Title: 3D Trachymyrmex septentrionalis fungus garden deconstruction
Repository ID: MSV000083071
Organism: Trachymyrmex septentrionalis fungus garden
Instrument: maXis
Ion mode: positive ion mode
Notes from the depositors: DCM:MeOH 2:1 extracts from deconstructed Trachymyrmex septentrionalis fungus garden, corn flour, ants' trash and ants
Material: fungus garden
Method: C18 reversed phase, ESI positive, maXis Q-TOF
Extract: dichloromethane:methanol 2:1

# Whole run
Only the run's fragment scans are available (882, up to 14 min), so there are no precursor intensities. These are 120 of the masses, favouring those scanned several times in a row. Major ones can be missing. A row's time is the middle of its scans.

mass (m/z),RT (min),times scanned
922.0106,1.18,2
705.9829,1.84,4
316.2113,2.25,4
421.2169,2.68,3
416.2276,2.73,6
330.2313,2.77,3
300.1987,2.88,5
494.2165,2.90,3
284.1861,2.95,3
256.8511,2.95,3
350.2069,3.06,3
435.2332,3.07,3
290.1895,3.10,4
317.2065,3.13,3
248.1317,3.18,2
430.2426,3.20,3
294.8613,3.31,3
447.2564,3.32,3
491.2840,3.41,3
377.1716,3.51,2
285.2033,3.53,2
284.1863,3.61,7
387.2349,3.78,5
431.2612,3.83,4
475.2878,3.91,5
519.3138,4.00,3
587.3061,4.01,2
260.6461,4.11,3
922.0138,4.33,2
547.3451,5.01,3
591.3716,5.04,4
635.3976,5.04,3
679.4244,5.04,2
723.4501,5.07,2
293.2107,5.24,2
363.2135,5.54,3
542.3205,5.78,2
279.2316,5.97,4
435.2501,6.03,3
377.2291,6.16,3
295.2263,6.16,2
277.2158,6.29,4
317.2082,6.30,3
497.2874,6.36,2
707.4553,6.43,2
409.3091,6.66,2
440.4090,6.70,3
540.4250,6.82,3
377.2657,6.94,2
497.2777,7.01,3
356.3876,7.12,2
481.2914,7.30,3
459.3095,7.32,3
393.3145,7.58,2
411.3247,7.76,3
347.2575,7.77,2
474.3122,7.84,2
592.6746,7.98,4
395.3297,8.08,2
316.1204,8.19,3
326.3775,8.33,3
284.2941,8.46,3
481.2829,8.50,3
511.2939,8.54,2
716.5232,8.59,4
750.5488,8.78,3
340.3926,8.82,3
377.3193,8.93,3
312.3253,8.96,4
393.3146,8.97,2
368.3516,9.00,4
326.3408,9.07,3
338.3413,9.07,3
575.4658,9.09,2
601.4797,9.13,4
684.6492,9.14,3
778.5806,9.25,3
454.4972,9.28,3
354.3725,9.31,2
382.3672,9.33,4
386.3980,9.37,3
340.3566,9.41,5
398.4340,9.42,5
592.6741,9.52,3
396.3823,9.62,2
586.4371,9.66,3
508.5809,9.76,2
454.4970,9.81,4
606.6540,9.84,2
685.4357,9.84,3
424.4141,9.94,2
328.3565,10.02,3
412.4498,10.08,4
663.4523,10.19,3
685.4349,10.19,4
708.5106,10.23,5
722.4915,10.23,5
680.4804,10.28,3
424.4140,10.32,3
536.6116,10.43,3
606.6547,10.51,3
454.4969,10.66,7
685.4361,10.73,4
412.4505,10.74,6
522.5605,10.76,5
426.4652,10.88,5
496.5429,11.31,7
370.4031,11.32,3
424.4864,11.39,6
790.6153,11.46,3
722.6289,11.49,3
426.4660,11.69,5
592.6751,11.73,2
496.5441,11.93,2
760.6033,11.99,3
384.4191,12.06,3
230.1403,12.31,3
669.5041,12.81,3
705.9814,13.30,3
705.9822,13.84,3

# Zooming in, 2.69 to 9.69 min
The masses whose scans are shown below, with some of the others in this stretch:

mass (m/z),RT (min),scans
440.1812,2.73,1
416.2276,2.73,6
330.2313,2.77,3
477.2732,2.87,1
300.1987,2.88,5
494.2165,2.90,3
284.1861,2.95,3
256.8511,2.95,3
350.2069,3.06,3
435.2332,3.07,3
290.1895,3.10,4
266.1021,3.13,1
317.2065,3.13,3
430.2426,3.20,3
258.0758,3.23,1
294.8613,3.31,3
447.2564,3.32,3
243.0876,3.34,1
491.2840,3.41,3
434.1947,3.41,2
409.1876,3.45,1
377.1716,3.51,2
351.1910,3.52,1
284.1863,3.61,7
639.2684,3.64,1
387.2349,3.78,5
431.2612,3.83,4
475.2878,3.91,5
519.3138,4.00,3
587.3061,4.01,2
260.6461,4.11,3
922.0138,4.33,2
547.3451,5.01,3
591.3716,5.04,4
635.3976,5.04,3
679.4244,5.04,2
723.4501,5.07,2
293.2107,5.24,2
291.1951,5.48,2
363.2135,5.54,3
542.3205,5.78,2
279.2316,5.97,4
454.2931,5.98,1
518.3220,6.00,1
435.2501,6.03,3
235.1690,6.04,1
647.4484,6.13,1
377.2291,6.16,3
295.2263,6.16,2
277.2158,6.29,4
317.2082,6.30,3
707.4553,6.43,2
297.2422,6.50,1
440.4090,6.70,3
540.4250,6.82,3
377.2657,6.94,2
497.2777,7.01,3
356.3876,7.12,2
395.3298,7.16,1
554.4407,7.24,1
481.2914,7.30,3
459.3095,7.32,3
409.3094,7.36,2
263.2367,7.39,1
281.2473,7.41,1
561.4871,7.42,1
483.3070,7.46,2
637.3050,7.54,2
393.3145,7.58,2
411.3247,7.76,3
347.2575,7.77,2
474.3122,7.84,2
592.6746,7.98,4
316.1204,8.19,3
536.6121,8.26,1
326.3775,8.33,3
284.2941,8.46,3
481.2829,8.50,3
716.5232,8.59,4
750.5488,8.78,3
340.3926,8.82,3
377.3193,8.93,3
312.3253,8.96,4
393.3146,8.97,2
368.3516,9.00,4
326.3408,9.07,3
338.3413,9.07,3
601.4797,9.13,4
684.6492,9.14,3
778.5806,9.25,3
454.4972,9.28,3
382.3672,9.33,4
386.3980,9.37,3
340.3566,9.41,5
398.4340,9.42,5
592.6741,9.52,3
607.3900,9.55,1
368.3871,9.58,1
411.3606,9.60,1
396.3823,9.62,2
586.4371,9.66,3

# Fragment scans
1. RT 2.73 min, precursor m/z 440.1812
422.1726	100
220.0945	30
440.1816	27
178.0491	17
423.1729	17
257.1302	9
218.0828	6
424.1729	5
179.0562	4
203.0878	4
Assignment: Composition C23H26N3O6+; not identified further. (p = 0.97).
Peak formulas, by exact mass:
179.0562 C6H11O6+
218.0828 C12H12NO3+
220.0945 C7H14N3O5+
257.1302 C15H17N2O2+
422.1726 C23H24N3O5+
440.1816 C23H26N3O6+ precursor

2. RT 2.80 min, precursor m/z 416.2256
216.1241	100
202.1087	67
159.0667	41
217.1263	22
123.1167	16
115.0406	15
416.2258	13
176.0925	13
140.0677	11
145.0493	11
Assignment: Ion C20H34NO8+, likely [M+H]+ of C20H33NO8; structure open. (p = 0.94).
Peak formulas, by exact mass:
123.1167 C9H15+
145.0493 C6H9O4+
159.0667 C7H11O4+
176.0925 C7H14NO4+
202.1087 C9H16NO4+
216.1241 C10H18NO4+
416.2258 C20H34NO8+ precursor
Possible structures for C20H33NO8 [M+H]+ (probability):
COC(=O)CCC(=O)OCCN1C(C)(C)CC(OC(=O)CCC(=O)O)CC1(C)C (in silico): 0.17
other: 0.83

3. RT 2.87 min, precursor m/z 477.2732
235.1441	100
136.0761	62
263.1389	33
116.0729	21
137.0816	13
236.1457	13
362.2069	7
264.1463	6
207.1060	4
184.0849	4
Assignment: Ion C24H37N4O6+, likely [M+H]+ of C24H36N4O6; structure open. (p = 0.95).
Peak formulas, by exact mass:
136.0761 C8H10NO+
235.1441 C13H19N2O2+
263.1389 C14H19N2O3+
264.1463 C11H22NO6+
362.2069 C19H28N3O4+
Possible structures for C24H36N4O6 [M+H]+ (probability):
CC(C)C(NC(=O)C(N)Cc1ccc(O)cc1)C(=O)NC(C(=O)N1CCCC1C(=O)O)C(C)C (in silico): 0.19
other: 0.81

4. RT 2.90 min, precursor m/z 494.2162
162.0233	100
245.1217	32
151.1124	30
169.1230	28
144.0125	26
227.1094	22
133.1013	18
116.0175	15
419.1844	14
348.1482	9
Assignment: Ion C20H36N3O9S+, likely [M+H]+ of C20H35N3O9S; structure open. (p = 0.93).
Peak formulas, by exact mass:
116.0175 C4H6NOS+
133.1013 C10H13+
144.0125 C5H6NO2S+
151.1124 C10H15O+
162.0233 C5H8NO3S+
169.1230 C10H17O2+
245.1217 C12H21O3S+
348.1482 C15H26NO6S+
419.1844 C18H31N2O7S+
Possible structures for C20H35N3O9S [M+H]+ (probability):
NC(CCC(=O)NC(CSC(CCCCCCCO)CC(=O)O)C(=O)NCC(=O)O)C(=O)O (in silico): 0.18
other: 0.82

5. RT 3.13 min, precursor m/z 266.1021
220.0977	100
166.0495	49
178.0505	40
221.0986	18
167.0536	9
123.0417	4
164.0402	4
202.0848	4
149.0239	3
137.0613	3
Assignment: Ion C13H16NO5+, likely [M+H]+ of C13H15NO5; structure open. (p = 0.98).
Peak formulas, by exact mass:
166.0495 C8H8NO3+
178.0505 C9H8NO3+
220.0977 C12H14NO3+
Possible structures for C13H15NO5 [M+H]+ (probability):
CC(C)C(C(=O)O)N1Cc2c(O)cc(O)cc2C1=O (in silico): 0.13
Meyeroguilline A, O=C(O)CCCCN1Cc2c(O)cc(O)cc2C1=O: 0.05
CCCC(C(=O)O)N1Cc2c(O)cc(O)cc2C1=O (in silico): 0.04
other: 0.78

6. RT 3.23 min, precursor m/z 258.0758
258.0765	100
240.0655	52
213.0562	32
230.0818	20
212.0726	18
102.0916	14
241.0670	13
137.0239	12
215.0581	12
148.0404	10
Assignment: Ion C14H12NO4+, likely [M+H]+ of C14H11NO4; structure open. (p = 0.97).
Peak formulas, by exact mass:
137.0239 C7H5O3+
148.0404 C8H6NO2+
212.0726 C13H10NO2+
213.0562 C13H9O3+
215.0581 C12H9NO3+•
230.0818 C13H12NO3+
240.0655 C14H10NO3+
258.0765 C14H12NO4+ precursor
Possible structures for C14H11NO4 [M+H]+ (probability):
Clitocybin A, O=C1c2cc(O)cc(O)c2CN1c1ccc(O)cc1: 0.15
other: 0.85

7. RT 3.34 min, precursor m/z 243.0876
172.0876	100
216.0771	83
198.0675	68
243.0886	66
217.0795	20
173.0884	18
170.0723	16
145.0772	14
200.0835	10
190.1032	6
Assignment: [M+H]+ of lumichrome (C12H10N4O2); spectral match. Cc1cc2nc3[nH]c(=O)[nH]c(=O)c3nc2cc1C.
Peak formulas, by exact mass:
145.0772 C9H9N2+
170.0723 C10H8N3+
172.0876 C10H10N3+
198.0675 C11H8N3O+
200.0835 C11H10N3O+
216.0771 C11H10N3O2+
243.0886 C12H11N4O2+ precursor

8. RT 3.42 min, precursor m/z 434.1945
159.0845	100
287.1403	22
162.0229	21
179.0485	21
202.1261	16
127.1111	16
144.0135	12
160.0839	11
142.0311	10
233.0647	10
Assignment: Ion C18H32N3O7S+, likely [M+H]+ of C18H31N3O7S; structure open. (p = 0.91). Likely class: Carboxylic acids and derivatives.
Peak formulas, by exact mass:
159.0845 C8H15OS+
162.0229 C5H8NO3S+
179.0485 C5H11N2O3S+
202.1261 C10H20NOS+
233.0647 C13H13O2S+
287.1403 C16H19N2O3+
Possible structures for C18H31N3O7S [M+H]+ (probability):
CCCCCC(=O)CCSCC(NC(=O)CCC(N)C(=O)O)C(=O)NCC(=O)O (in silico): 0.21
other: 0.79

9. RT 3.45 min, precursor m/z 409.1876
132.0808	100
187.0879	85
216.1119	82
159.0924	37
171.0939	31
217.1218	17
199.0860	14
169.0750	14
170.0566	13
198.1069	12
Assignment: Composition C22H25N4O4+; not identified further. (p = 0.99). Likely class: Carboxylic acids and derivatives.
Peak formulas, by exact mass:
132.0808 C9H10N+
159.0924 C10H11N2+
169.0750 C8H11NO3+•
170.0566 C6H8N3O3+
187.0879 C11H11N2O+
199.0860 C12H11N2O+

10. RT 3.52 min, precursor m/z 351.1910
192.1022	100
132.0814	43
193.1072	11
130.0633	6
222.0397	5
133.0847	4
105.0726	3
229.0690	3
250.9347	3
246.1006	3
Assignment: Ion C18H27N2O5+, likely [M+H]+ of C18H26N2O5; structure open. (p = 0.90). Likely class: Carboxylic acids and derivatives.
Peak formulas, by exact mass:
132.0814 C9H10N+
192.1022 C11H14NO2+
222.0397 C10H8NO5+
Possible structures for C18H26N2O5 [M+H]+ (probability):
CC(C)CC(NC(=O)C(Cc1ccccc1)NCCC(=O)O)C(=O)O: 0.37
other: 0.63

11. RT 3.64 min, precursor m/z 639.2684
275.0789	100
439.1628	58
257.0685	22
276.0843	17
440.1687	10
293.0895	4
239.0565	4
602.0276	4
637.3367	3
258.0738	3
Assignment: Level 4: C35H37F3N2O6 | [M+H]+.
Peak formulas, by exact mass:
275.0789 C15H10F3N2+
439.1628 C25H22F3N2O2+

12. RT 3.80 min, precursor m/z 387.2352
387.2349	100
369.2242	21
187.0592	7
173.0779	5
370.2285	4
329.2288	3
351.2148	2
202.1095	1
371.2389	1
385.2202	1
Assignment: Ion C18H36NaO7+, likely [M+Na]+ of C18H36O7; structure open. (p = 0.96).
Peak formulas, by exact mass:
173.0779 C6H14NaO4+
187.0592 C6H12NaO5+
329.2288 C16H34NaO5+
369.2242 C18H34NaO6+
387.2349 C18H36NaO7+ precursor
Possible structures for C18H36O7 [M+Na]+ (probability):
[(2R,3R,4R,5S)-2,3,4,5,6-pentahydroxyhexyl] dodecanoate, CCCCCCCCCCCC(=O)OCC(O)C(O)C(O)C(O)CO: 0.15
CCCCCCCCCCCC(=O)OC(CO)C(O)C(O)C(O)CO: 0.15
CCCCCCCCCCCC(=O)OC(C(O)CO)C(O)C(O)CO: 0.05
other: 0.65

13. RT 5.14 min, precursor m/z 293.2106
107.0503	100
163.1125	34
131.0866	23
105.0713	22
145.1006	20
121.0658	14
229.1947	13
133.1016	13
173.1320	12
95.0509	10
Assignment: Composition C18H29O3+; not identified further. (p = 1.00).
Peak formulas, by exact mass:
105.0713 C8H9+
107.0503 C7H7O+
121.0658 C8H9O+
131.0866 C10H11+
133.1016 C10H13+
145.1006 C11H13+
163.1125 C11H15O+
173.1320 C13H17+
229.1947 C17H25+

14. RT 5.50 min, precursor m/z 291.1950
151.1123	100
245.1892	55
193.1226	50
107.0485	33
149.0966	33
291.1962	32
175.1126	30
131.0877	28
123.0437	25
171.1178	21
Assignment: Composition C18H27O3+; not identified further. (p = 1.00).
Peak formulas, by exact mass:
107.0485 C7H7O+
123.0437 C7H7O2+
149.0966 C10H13O+
151.1123 C10H15O+
171.1178 C13H15+
175.1126 C12H15O+
193.1226 C12H17O2+
245.1892 C17H25O+
291.1962 C18H27O3+ precursor

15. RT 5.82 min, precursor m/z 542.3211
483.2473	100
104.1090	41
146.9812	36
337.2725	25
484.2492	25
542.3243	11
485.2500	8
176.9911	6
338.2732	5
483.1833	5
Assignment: Ion C26H50NNaO7P+, likely [M+Na]+ of C26H50NO7P; structure open. (p = 0.98). Likely class: Glycerophospholipids.
Peak formulas, by exact mass:
146.9812 C2H5NaO4P+
337.2725 C19H38NaO3+
483.2473 C23H41NaO7P+
542.3243 C26H50NNaO7P+ precursor

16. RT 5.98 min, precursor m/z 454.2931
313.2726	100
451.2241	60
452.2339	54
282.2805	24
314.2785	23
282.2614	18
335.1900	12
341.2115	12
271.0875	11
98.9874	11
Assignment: Lipid: LPE 16:0 (C21H44NO7P, [M+H]+).
Peak formulas, by exact mass:
282.2805 C18H36NO+
341.2115 C15H34O6P+

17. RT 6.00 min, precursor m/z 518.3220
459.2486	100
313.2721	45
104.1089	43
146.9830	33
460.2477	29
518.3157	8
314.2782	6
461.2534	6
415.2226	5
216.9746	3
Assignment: Lipid LPC 16:0 (C24H50NO7P, [M+Na]+); chains and positions are not fixed. (p = 0.95).
Peak formulas, by exact mass:
146.9830 C2H5NaO4P+
415.2226 C19H37NaO6P+
459.2486 C21H41NaO7P+
460.2477 C20H40NNaO7P+

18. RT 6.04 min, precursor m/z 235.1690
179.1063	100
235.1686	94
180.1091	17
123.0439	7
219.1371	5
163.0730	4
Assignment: 3,5-Ditert-butyl-4-hydroxybenzaldehyde, CC(C)(C)c1cc(C=O)cc(C(C)(C)C)c1O; C15H22O2, [M+H]+. No standard was run. (p = 0.91).
Peak formulas, by exact mass:
123.0439 C7H7O2+
179.1063 C11H15O2+ from *c1cc(C=O)cc(C(C)(C)C)c1O
235.1686 C15H23O2+ precursor
Possible structures for C15H22O2 [M+H]+ (probability):
3,5-Ditert-butyl-4-hydroxybenzaldehyde, CC(C)(C)c1cc(C=O)cc(C(C)(C)C)c1O: 0.91
3,5-Di-tert-butylsalicylaldehyde, CC(C)(C)c1cc(C=O)c(O)c(C(C)(C)C)c1: 0.05
other: 0.04

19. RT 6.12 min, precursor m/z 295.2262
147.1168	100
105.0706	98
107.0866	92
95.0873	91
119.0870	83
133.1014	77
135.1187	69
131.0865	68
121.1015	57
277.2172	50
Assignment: Composition C18H31O3+; not identified further. (p = 1.00).
Peak formulas, by exact mass:
105.0706 C8H9+
107.0866 C8H11+
119.0870 C9H11+
121.1015 C9H13+
131.0865 C10H11+
133.1014 C10H13+
147.1168 C11H15+
277.2172 C18H29O2+

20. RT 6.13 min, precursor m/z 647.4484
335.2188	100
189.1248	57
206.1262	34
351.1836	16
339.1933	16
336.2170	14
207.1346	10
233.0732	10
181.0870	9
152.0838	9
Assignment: Composition C36H64NaO8+; not identified further. (p = 0.96).
Peak formulas, by exact mass:
181.0870 C10H13O3+
189.1248 C11H18NaO+
335.2188 C18H32NaO4+
351.1836 C19H27O6+

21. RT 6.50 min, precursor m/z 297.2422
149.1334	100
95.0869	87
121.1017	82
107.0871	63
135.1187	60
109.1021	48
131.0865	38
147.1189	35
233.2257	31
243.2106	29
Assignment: Composition C18H33O3+; not identified further. (p = 1.00).
Peak formulas, by exact mass:
95.0869 C7H11+
109.1021 C8H13+
121.1017 C9H13+
131.0865 C10H11+
149.1334 C11H17+
233.2257 C17H29+
243.2106 C18H27+

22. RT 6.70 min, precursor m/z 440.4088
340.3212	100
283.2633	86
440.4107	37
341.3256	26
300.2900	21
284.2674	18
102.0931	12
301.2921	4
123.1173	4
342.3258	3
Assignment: Ion C27H54NO3+, likely [M+H]+ of C27H53NO3; structure open. (p = 0.93).
Peak formulas, by exact mass:
283.2633 C18H35O2+
300.2900 C18H38NO2+
340.3212 C21H42NO2+
440.4107 C27H54NO3+ precursor
Possible structures for C27H53NO3 [M+H]+ (probability):
CCCCCCCCCCCCCCCC(=O)OCCN1C(C)(C)CC(O)CC1(C)C (in silico): 0.20
other: 0.80

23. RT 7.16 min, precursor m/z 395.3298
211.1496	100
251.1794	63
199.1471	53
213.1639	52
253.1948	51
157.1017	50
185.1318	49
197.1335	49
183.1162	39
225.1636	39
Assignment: Composition C28H43O+; not identified further. (p = 1.00).
Peak formulas, by exact mass:
157.1017 C12H13+
183.1162 C14H15+
197.1335 C15H17+
211.1496 C16H19+
213.1639 C16H21+
225.1636 C17H21+
251.1794 C19H23+
253.1948 C19H25+
Possible structures (probability):
Cerevisterol, CC(C)C(C)C=CC(C)C1CCC2C3=CC(O)C4(O)CC(O)CCC4(C)C3CCC21C as [M+H-2H2O]+: 0.16
ergosta-5,7,22,24(28)-tetraen-3beta-ol, C=C(C=CC(C)C1CCC2C3=CC=C4CC(O)CCC4(C)C3CCC21C)C(C)C as [M+H]+: 0.14
2beta,3beta,12alpha-trihydroxyergosta-7,22-diene, CC(C)C(C)C=CC(C)C1CCC2C3=CCC4CC(O)C(O)CC4(C)C3CC(O)C21C as [M+H-2H2O]+: 0.06
other: 0.64

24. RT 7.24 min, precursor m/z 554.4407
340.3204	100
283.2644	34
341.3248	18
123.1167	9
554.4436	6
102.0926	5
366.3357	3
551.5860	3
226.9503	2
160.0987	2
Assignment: Composition C32H60NO6+; not identified further. (p = 0.96).
Peak formulas, by exact mass:
102.0926 C5H12NO+
123.1167 C9H15+
283.2644 C18H35O2+
340.3204 C21H42NO2+
554.4436 C32H60NO6+ precursor

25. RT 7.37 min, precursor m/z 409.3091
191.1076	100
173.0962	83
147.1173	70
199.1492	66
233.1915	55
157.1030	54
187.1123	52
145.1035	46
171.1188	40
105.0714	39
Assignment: Tentative composition C28H41O2+. (p = 0.77).
Peak formulas, by exact mass:
105.0714 C8H9+
147.1173 C11H15+
173.0962 C12H13O+
187.1123 C13H15O+
191.1076 C12H15O2+
199.1492 C15H19+
233.1915 C16H25O+

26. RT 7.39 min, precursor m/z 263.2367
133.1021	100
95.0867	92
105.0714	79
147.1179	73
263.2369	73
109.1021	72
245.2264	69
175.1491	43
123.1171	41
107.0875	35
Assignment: Composition C18H31O+; not identified further. May be an in-source fragment. (p = 1.00).
Peak formulas, by exact mass:
95.0867 C7H11+
109.1021 C8H13+
123.1171 C9H15+
133.1021 C10H13+
147.1179 C11H15+
175.1491 C13H19+
245.2264 C18H29+
263.2369 C18H31O+ precursor

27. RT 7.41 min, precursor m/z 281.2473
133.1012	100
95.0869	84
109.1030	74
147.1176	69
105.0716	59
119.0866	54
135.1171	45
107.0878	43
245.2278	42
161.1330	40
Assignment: Composition C18H33O2+; not identified further. (p = 1.00).
Peak formulas, by exact mass:
95.0869 C7H11+
119.0866 C9H11+
133.1012 C10H13+
135.1171 C10H15+
147.1176 C11H15+
245.2278 C18H29+

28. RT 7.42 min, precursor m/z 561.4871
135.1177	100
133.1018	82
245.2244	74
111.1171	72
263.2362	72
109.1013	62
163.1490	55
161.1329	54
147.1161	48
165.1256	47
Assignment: Composition C36H65O4+; not identified further. (p = 0.99).
Peak formulas, by exact mass:
109.1013 C8H13+
111.1171 C8H15+
133.1018 C10H13+
135.1177 C10H15+
161.1329 C12H17+
163.1490 C12H19+
263.2362 C18H31O+

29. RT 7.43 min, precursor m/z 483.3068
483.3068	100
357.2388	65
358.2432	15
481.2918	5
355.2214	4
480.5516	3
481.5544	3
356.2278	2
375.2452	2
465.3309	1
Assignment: Tentative composition C28H44NaO5+. (p = 0.66).
Peak formulas, by exact mass:
357.2388 C21H34NaO3+
483.3068 C28H44NaO5+ precursor
Possible structures for C28H44O5 [M+Na]+ (probability):
Chaxine D, CC(C)C(C)CCC(C)C1CCC2C(=CC(=O)OC3(C)CCC(O)CC3=O)C(=O)CCC21C: 0.23
other: 0.77

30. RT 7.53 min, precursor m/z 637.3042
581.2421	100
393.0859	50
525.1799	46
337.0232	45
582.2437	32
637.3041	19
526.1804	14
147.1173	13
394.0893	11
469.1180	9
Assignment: Tentative composition C33H51O8P2+. (p = 0.58).
Peak formulas, by exact mass:
147.1173 C11H15+
393.0859 C15H23O8P2+
469.1180 C21H27O8P2+
525.1799 C25H35O8P2+
581.2421 C29H43O8P2+
637.3041 C33H51O8P2+ precursor
Possible structures for C33H50O8P2 [M+H]+ (probability):
CC(C)(C)c1ccc(OP2(=O)OCC3(CO2)COP(=O)(Oc2ccc(C(C)(C)C)cc2C(C)(C)C)OC3)c(C(C)(C)C)c1: 0.47
other: 0.53

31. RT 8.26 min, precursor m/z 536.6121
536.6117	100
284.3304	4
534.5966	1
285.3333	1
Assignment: Composition C37H78N+; not identified further. (p = 0.99).
Peak formulas, by exact mass:
284.3304 C19H42N+
536.6117 C37H78N+ precursor
Possible structures (probability):
N-methyl-N-octadecyloctadecan-1-amine, CCCCCCCCCCCCCCCCCCN(C)CCCCCCCCCCCCCCCCCC as [M+H]+: 0.37
heptadecyl-dimethyl-octadecylazanium, CCCCCCCCCCCCCCCCCC[N+](C)(C)CCCCCCCCCCCCCCCCC as [M]+: 0.19
other: 0.44

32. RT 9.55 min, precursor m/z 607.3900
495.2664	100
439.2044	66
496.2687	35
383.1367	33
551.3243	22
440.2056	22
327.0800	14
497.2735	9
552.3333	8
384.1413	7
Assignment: Tentative composition C38H56O4P+. This scan alone may not settle the call. (p = 0.76).
Peak formulas, by exact mass:
439.2044 C26H32O4P+
495.2664 C30H40O4P+

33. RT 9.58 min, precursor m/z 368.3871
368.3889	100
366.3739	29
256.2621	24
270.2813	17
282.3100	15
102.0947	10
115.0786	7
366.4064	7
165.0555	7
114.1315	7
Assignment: Tentative composition C24H50NO+.

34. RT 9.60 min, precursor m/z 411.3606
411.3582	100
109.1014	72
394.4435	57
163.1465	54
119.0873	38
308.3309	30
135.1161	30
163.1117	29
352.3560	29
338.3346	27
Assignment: Tentative composition C29H47O+. This scan alone may not settle the call.

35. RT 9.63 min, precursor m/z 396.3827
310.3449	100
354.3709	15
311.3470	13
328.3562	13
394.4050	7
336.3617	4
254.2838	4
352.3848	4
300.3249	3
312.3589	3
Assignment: Tentative composition C25H50NO2+. This scan alone may not settle the call.

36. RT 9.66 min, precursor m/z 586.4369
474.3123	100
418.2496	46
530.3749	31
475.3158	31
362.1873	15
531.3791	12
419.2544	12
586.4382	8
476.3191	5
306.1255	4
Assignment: Ion C36H61NO3P+, likely [M+H]+ of C36H60NO3P; structure open. (p = 0.83). Likely class: Benzene and substituted derivatives.
Peak formulas, by exact mass:
306.1255 C16H21NO3P+
362.1873 C20H29NO3P+
418.2496 C24H37NO3P+
474.3123 C28H45NO3P+
530.3749 C32H53NO3P+
586.4382 C36H61NO3P+ precursor
Possible structures for C36H60NO3P [M+H]+ (probability):
CCCCN(CCCC)P(=O)(Oc1ccc(C(C)(C)C)cc1C(C)(C)C)Oc1ccc(C(C)(C)C)cc1C(C)(C)C (in silico): 0.11
CC(C)(C)c1cc(C(C)(C)C)c(OP(N)(=O)Oc2c(C(C)(C)C)cc(C(C)(C)C)cc2C(C)(C)C)c(C(C)(C)C)c1 (in silico): 0.03
other: 0.86

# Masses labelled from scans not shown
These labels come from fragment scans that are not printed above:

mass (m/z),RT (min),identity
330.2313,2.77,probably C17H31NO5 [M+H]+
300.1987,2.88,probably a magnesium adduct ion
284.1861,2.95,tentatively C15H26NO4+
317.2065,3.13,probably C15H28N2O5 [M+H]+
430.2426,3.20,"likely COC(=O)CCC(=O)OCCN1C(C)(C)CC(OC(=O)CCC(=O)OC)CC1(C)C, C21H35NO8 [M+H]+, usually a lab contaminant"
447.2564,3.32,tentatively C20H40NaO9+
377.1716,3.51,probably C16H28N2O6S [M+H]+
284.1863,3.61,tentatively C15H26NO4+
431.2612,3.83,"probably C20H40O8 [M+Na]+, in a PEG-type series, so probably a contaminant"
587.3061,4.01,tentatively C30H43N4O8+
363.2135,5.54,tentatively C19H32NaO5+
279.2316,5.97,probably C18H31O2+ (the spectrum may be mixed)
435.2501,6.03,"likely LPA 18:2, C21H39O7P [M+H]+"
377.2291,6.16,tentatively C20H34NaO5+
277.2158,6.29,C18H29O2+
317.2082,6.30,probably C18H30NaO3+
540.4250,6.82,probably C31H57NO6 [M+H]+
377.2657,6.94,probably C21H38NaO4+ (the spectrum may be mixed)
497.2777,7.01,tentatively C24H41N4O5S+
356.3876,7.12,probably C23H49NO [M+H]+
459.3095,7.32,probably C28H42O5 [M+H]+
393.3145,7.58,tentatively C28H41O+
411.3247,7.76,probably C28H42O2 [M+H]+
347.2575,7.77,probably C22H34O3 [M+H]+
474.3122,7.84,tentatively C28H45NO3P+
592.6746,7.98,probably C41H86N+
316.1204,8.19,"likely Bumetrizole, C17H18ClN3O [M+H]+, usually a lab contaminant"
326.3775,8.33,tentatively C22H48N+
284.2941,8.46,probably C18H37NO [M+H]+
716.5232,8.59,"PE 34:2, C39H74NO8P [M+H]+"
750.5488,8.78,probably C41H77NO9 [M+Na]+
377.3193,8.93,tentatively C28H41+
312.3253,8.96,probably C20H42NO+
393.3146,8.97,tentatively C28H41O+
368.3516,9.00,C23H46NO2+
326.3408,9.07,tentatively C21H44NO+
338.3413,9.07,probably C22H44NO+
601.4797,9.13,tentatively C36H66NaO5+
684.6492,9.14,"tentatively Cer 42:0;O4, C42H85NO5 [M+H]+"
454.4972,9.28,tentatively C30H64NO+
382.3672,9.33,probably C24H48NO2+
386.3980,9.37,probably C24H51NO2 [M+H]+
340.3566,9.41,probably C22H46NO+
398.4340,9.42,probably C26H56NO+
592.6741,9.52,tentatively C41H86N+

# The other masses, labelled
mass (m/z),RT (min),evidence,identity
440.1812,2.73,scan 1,C23H26N3O6+
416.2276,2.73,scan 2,probably C20H33NO8 [M+H]+
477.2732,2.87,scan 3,probably C24H36N4O6 [M+H]+
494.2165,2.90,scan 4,probably C20H35N3O9S [M+H]+
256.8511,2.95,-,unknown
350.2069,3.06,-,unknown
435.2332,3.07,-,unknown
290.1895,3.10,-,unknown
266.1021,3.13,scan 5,probably C13H15NO5 [M+H]+
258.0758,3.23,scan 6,probably C14H11NO4 [M+H]+
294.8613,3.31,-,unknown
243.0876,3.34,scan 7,"putatively lumichrome, C12H10N4O2 [M+H]+"
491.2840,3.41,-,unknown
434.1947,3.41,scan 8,probably C18H31N3O7S [M+H]+
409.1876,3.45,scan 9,C22H25N4O4+
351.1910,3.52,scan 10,probably C18H26N2O5 [M+H]+
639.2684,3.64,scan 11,probably C35H37F3N2O6 [M+H]+
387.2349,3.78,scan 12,"probably C18H36O7 [M+Na]+, in a PEG-type series, so probably a contaminant"
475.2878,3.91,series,"likely a PEG-type polymer or detergent, in a series 44.026 Da apart in neutral mass"
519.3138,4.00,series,"likely a PEG-type polymer or detergent, in a series 44.026 Da apart in neutral mass"
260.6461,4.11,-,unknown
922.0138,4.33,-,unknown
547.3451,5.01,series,"likely a PEG-type polymer or detergent, in a series 44.026 Da apart in neutral mass"
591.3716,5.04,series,"likely a PEG-type polymer or detergent, in a series 44.026 Da apart in neutral mass"
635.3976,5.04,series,"likely a PEG-type polymer or detergent, in a series 44.026 Da apart in neutral mass"
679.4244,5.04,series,"likely a PEG-type polymer or detergent, in a series 44.026 Da apart in neutral mass"
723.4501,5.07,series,"likely a PEG-type polymer or detergent, in a series 44.026 Da apart in neutral mass"
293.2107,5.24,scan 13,C18H29O3+
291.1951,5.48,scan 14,C18H27O3+
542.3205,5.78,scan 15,probably C26H50NO7P [M+Na]+
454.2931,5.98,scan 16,"LPE 16:0, C21H44NO7P [M+H]+"
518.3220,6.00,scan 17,"LPC 16:0, C24H50NO7P [M+Na]+"
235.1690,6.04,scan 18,"3,5-Ditert-butyl-4-hydroxybenzaldehyde, C15H22O2 [M+H]+, usually a lab contaminant"
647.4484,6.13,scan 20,C36H64NaO8+
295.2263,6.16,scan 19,C18H31O3+
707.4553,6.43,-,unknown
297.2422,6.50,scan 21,C18H33O3+
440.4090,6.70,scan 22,probably C27H53NO3 [M+H]+
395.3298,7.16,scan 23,C28H43O+
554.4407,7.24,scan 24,C32H60NO6+
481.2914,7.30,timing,probably [M+Na]+ of the molecule that gives 459.3095 (C28H42O5)
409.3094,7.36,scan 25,tentatively C28H41O2+
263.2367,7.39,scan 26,C18H31O+
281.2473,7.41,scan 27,C18H33O2+
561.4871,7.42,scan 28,C36H65O4+
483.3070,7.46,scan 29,tentatively C28H44NaO5+
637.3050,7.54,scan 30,tentatively C33H51O8P2+
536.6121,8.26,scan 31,C37H78N+
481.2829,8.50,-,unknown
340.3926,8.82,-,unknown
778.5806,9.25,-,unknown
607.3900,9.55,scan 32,tentatively C38H56O4P+
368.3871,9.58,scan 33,tentatively C24H50NO+
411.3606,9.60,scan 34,tentatively C29H47O+
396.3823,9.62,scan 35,tentatively C25H50NO2+
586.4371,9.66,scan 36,probably C36H60NO3P [M+H]+

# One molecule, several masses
- At 7.32 min, 2 masses probably come from one molecule, C28H42O5: 459.3095 [M+H]+ and 481.2914 [M+Na]+.